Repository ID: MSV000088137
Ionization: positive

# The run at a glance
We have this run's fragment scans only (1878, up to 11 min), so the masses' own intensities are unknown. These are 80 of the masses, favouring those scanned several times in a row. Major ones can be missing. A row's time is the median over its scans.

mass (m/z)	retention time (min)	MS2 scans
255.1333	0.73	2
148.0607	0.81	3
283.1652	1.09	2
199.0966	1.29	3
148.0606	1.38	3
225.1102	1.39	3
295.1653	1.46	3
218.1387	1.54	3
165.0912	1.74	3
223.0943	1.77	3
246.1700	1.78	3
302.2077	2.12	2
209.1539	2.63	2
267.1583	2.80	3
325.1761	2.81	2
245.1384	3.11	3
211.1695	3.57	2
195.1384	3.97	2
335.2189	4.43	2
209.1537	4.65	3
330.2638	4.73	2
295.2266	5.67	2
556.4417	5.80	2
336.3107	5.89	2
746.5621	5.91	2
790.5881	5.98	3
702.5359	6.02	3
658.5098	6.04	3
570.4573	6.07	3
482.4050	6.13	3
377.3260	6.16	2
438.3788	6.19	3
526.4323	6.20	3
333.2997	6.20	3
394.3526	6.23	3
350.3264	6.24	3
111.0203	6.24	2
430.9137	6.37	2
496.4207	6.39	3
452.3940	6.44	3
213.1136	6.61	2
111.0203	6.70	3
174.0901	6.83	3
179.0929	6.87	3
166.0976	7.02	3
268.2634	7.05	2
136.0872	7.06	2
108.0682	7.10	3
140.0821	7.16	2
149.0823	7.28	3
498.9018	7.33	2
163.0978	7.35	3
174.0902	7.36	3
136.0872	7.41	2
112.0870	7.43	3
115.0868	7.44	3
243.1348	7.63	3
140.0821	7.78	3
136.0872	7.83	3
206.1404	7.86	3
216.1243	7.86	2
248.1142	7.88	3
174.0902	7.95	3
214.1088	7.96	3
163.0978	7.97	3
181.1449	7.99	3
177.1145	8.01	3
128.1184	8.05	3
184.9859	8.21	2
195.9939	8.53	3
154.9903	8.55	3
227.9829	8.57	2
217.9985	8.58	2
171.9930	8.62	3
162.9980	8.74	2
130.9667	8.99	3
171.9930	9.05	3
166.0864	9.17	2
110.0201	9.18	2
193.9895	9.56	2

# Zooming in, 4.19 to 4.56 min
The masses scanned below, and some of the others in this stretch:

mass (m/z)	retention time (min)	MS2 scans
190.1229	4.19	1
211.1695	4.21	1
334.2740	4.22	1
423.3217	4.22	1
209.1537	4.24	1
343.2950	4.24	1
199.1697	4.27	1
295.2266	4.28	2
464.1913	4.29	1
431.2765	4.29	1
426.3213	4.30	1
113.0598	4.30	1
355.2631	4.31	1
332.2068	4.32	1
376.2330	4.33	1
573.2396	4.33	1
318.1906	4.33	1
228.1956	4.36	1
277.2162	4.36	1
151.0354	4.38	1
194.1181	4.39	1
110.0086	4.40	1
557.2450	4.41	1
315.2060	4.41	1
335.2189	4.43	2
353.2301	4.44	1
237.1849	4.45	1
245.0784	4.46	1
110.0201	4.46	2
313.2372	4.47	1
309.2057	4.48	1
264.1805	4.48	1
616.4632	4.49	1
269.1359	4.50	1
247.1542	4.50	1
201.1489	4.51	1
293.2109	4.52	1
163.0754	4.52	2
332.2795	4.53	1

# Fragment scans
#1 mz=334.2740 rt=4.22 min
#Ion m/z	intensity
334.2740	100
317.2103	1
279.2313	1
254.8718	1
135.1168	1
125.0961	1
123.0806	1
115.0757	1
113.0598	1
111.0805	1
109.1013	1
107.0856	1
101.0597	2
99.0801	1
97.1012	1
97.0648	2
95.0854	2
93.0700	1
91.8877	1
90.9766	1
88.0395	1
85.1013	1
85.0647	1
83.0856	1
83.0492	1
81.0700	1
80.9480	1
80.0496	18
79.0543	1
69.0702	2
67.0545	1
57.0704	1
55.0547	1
Likely formula C21H36NO2 ([M]+, ion C21H36NO2+).
Chance of each structure for C21H36NO2 [M]+: 31% 16-pyridin-1-ium-1-ylhexadecanoic acid, O=C(O)CCCCCCCCCCCCCCC[n+]1ccccc1; 69% none of these

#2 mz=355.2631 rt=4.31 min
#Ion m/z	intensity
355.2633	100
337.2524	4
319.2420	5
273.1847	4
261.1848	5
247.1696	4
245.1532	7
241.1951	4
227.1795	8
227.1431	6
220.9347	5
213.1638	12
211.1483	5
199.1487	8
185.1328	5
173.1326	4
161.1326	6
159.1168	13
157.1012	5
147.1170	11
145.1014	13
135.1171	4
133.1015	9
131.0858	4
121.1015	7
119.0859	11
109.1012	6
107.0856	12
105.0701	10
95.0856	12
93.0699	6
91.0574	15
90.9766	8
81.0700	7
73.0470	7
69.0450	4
Mass differences fit H2O to 337.2524, 2 H2O to 319.2420. Likely formula C24H38O4 ([M+H-2H2O]+, ion C24H35O2+).
Chance of each structure for C24H38O4 [M+H-2H2O]+: 44% Apocholic acid, CC(CCC(=O)O)C1CCC2=C3CCC4CC(O)CCC4(C)C3CC(O)C21C; 21% CC(CCC(=O)O)C1CCC2C3C(O)CC4CCC=CC4(C)C3CC(O)C12C; 35% none of these

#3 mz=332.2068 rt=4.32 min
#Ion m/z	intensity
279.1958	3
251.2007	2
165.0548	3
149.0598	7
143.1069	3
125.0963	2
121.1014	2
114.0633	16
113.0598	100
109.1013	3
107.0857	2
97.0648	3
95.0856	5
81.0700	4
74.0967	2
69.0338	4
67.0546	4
Likely formula C16H26O6 ([M+NH4]+, ion C16H30NO6+). A better scan would help confirm this.

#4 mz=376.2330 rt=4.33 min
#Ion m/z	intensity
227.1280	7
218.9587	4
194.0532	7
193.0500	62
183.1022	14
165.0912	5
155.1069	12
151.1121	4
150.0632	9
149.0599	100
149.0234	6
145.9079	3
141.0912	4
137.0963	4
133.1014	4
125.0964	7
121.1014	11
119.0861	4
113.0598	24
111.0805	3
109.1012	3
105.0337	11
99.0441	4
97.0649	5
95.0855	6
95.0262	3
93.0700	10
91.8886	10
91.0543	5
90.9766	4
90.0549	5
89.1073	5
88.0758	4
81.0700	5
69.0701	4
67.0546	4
By mass alone: 155.1069 C9H15O2+, 125.0964 C8H13O+, 121.1014 C9H13+, 113.0598 C6H9O2+, 93.0700 C7H9+. No confident formula. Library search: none.

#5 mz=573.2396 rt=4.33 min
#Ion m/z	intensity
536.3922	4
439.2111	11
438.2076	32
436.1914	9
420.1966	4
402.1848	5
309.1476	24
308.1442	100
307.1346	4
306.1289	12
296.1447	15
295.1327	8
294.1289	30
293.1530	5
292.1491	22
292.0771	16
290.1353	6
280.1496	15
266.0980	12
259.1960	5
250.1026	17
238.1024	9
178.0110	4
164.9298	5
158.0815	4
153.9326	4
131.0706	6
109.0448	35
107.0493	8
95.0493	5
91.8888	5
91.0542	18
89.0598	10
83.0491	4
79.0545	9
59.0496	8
Peaks explained: 292.1491 C20H19FN+, 109.0448 C7H6F+. Likely formula C33H33FN2O6 ([M+H]+, ion C33H34FN2O6+).

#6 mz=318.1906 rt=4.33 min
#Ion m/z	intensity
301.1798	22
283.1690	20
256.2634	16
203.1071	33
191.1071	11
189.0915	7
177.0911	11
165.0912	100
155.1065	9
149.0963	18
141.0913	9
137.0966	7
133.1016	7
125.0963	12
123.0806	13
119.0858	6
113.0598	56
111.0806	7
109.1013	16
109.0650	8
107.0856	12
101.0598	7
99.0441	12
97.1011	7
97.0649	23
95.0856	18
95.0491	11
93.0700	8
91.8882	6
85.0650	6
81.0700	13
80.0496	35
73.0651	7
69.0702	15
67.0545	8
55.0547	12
Tentative composition C15H28NO6+. A better scan would help confirm this.

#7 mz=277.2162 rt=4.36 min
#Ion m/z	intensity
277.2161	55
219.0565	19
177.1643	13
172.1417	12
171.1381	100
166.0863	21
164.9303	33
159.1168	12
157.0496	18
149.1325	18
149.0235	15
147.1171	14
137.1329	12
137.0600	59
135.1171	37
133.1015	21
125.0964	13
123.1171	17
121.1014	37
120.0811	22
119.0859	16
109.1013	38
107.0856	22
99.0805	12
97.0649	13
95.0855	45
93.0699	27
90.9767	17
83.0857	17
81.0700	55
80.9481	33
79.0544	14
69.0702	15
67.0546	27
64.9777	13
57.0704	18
By mass alone: 171.1381 C10H19O2+, 137.0600 C8H9O2+, 109.1013 C8H13+, 95.0855 C7H11+, 81.0700 C6H9+. Tentative formulas, best first: C18H29O2+ 0.40. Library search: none.

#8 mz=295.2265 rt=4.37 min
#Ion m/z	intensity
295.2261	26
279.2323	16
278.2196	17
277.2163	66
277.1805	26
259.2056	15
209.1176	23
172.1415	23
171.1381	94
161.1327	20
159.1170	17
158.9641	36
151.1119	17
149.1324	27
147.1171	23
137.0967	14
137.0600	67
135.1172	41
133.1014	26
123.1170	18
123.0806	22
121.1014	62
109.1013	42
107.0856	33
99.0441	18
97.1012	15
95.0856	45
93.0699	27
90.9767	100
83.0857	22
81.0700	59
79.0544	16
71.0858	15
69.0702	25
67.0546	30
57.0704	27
Mass differences fit H2O to 277.2163, 2 H2O to 259.2056. Assigned product ions: 277.2163 C18H29O2+, 171.1381 C10H19O2+, 137.0600 C8H9O2+, 121.1014 C9H13+, 95.0856 C7H11+, 81.0700 C6H9+. The ion is C18H31O3+.

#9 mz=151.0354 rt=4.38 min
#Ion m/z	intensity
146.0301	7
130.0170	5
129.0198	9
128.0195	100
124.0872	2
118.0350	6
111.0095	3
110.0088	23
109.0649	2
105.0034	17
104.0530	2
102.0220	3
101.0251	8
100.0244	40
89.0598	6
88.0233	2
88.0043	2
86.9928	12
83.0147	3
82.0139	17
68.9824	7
Likely magnesium adduct ion: MgC5H7N2O2+.

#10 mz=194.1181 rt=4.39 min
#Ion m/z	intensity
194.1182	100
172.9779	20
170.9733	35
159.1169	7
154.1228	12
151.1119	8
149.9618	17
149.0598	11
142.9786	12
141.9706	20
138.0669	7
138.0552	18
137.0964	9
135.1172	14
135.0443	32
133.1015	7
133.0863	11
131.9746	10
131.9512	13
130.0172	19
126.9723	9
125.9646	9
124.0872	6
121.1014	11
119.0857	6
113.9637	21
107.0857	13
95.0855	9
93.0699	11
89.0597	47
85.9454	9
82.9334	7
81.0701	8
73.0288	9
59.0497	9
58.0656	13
Mass differences fit HNCO to 151.1119, C2H7N to 149.0598, C4H8 to 138.0552, C3H9N to 135.0443. Likely formula C11H15NO2 ([M+H]+, ion C11H16NO2+). A better scan would help confirm this.
Chance of each structure for C11H15NO2 [M+H]+: 6% 4-(Butylamino)benzoic acid, CCCCNc1ccc(C(=O)O)cc1; 4% Butyl 4-aminobenzoate, CCCCOC(=O)c1ccc(N)cc1; 4% 3,4-Methylenedioxy-N-methylamphetamine (MDMA), CNC(C)Cc1ccc2c(c1)OCO2; 86% none of these

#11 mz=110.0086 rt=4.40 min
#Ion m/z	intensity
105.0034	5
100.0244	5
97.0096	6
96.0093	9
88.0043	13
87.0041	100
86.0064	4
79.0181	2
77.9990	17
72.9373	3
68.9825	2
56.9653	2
Likely magnesium adduct ion: MgC3H4NO2+.

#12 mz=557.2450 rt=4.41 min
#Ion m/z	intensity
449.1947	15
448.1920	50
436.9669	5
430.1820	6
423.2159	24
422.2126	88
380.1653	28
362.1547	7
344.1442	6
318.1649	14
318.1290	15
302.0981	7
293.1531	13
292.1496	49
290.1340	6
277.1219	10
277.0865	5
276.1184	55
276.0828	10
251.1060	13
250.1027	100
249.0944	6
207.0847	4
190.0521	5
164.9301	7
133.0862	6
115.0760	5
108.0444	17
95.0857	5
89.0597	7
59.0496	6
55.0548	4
Likely formula C33H33FN2O5 ([M+H]+, ion C33H34FN2O5+). Class: Pyrroles.
Chance of each structure for C33H33FN2O5 [M+H]+: 14% P-Hydroxyatorvastatin lactone, CC(C)c1c(C(=O)Nc2ccc(O)cc2)c(-c2ccccc2)c(-c2ccc(F)cc2)n1CCC1CC(O)CC(=O)O1; 9% O-Hydroxyatorvastatin lactone, CC(C)c1c(C(=O)Nc2ccccc2O)c(-c2ccccc2)c(-c2ccc(F)cc2)n1CCC1CC(O)CC(=O)O1; 6% CC(C)c1c(C(=O)Nc2ccc(O)cc2)c(-c2ccccc2)c(-c2ccc(F)cc2)n1CCC(O)CC=CC(=O)O (in silico); 71% none of these

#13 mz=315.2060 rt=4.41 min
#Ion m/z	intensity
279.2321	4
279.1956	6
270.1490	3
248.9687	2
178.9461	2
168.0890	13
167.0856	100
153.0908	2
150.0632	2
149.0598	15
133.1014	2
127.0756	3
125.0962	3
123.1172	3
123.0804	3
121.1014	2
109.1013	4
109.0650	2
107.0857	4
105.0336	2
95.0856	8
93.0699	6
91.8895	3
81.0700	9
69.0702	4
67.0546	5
By mass alone: 95.0856 C7H11+, 93.0699 C7H9+, 81.0700 C6H9+. Tentative formulas, best first: C19H27N2O2+ 0.25. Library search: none.

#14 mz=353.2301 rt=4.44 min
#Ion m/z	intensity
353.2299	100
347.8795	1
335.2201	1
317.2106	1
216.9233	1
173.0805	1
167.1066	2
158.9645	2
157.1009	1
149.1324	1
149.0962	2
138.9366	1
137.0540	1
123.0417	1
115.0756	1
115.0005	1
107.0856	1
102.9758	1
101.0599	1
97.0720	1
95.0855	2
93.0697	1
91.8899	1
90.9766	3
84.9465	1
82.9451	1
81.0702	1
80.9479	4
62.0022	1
Mass differences fit H2O to 335.2201. Tentative composition C18H34NaO5+. A better scan would help confirm this.

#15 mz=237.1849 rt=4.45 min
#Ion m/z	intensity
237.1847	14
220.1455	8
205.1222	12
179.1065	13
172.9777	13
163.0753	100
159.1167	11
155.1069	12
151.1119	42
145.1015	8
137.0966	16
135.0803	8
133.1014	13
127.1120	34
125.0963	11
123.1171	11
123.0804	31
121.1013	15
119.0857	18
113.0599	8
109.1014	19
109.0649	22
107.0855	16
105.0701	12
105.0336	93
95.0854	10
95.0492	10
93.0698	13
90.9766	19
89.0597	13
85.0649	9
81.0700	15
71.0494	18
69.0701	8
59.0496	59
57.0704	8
Likely formula C15H24O2 ([M+H]+, ion C15H25O2+).

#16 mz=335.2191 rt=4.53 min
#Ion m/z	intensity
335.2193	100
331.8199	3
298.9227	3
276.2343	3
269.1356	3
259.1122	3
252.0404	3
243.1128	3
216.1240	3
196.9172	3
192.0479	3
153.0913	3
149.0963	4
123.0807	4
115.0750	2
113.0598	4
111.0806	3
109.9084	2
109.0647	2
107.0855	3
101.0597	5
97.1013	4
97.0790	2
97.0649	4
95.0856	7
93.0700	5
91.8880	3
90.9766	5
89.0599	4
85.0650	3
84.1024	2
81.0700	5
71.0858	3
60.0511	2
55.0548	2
Tentative composition C18H32NaO4+. A better scan would help confirm this.

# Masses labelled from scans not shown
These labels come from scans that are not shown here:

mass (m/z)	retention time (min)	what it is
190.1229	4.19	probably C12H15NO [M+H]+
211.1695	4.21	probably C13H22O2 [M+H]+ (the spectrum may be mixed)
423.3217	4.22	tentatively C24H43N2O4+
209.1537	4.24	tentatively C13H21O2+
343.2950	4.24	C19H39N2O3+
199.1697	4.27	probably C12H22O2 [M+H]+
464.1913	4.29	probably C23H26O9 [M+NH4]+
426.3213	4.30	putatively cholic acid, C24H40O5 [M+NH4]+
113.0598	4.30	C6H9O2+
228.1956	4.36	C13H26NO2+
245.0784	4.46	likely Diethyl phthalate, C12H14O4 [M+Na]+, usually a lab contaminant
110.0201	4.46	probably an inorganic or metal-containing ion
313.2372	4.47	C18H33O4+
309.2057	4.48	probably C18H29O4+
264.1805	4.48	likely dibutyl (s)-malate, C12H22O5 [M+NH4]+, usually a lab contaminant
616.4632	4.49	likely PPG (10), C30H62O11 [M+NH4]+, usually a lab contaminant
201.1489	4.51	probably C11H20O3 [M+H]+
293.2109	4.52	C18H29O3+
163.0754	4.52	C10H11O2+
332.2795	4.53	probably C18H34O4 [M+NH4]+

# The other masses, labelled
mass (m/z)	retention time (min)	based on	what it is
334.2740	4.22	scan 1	probably C21H36NO2 [M]+
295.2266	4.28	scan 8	C18H31O3+
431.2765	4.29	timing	probably [M+Na]+ of the molecule that gives 426.3213 (putatively cholic acid)
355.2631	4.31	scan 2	probably C24H38O4 [M+H-2H2O]+
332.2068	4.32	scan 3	probably C16H26O6 [M+NH4]+
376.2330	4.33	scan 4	unknown
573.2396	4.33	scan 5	probably C33H33FN2O6 [M+H]+
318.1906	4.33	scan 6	tentatively C15H28NO6+
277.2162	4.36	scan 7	unknown
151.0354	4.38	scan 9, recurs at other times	probably a magnesium adduct ion (perhaps background, or a peak's tail)
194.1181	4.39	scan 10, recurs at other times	probably C11H15NO2 [M+H]+ (perhaps background, or a peak's tail)
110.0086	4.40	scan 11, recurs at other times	probably a magnesium adduct ion (perhaps background, or a peak's tail)
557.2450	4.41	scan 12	probably C33H33FN2O5 [M+H]+
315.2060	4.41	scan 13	unknown
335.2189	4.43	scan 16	tentatively C18H32NaO4+
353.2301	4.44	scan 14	tentatively C18H34NaO5+
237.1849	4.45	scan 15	probably C15H24O2 [M+H]+
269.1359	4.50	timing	probably [M+Na]+ of the molecule that gives 264.1805 (likely dibutyl (s)-malate), usually a lab contaminant
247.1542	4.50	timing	probably [M+H]+ of the molecule that gives 264.1805 (likely dibutyl (s)-malate), usually a lab contaminant

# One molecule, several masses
- At 4.30 min, 2 masses probably come from one molecule, putatively cholic acid (C24H40O5): 426.3213 [M+NH4]+ and 431.2765 [M+Na]+.
- At 4.48 min, 3 masses probably come from one molecule, likely dibutyl (s)-malate (C12H22O5), usually a lab contaminant: 264.1805 [M+NH4]+, 247.1542 [M+H]+ and 269.1359 [M+Na]+.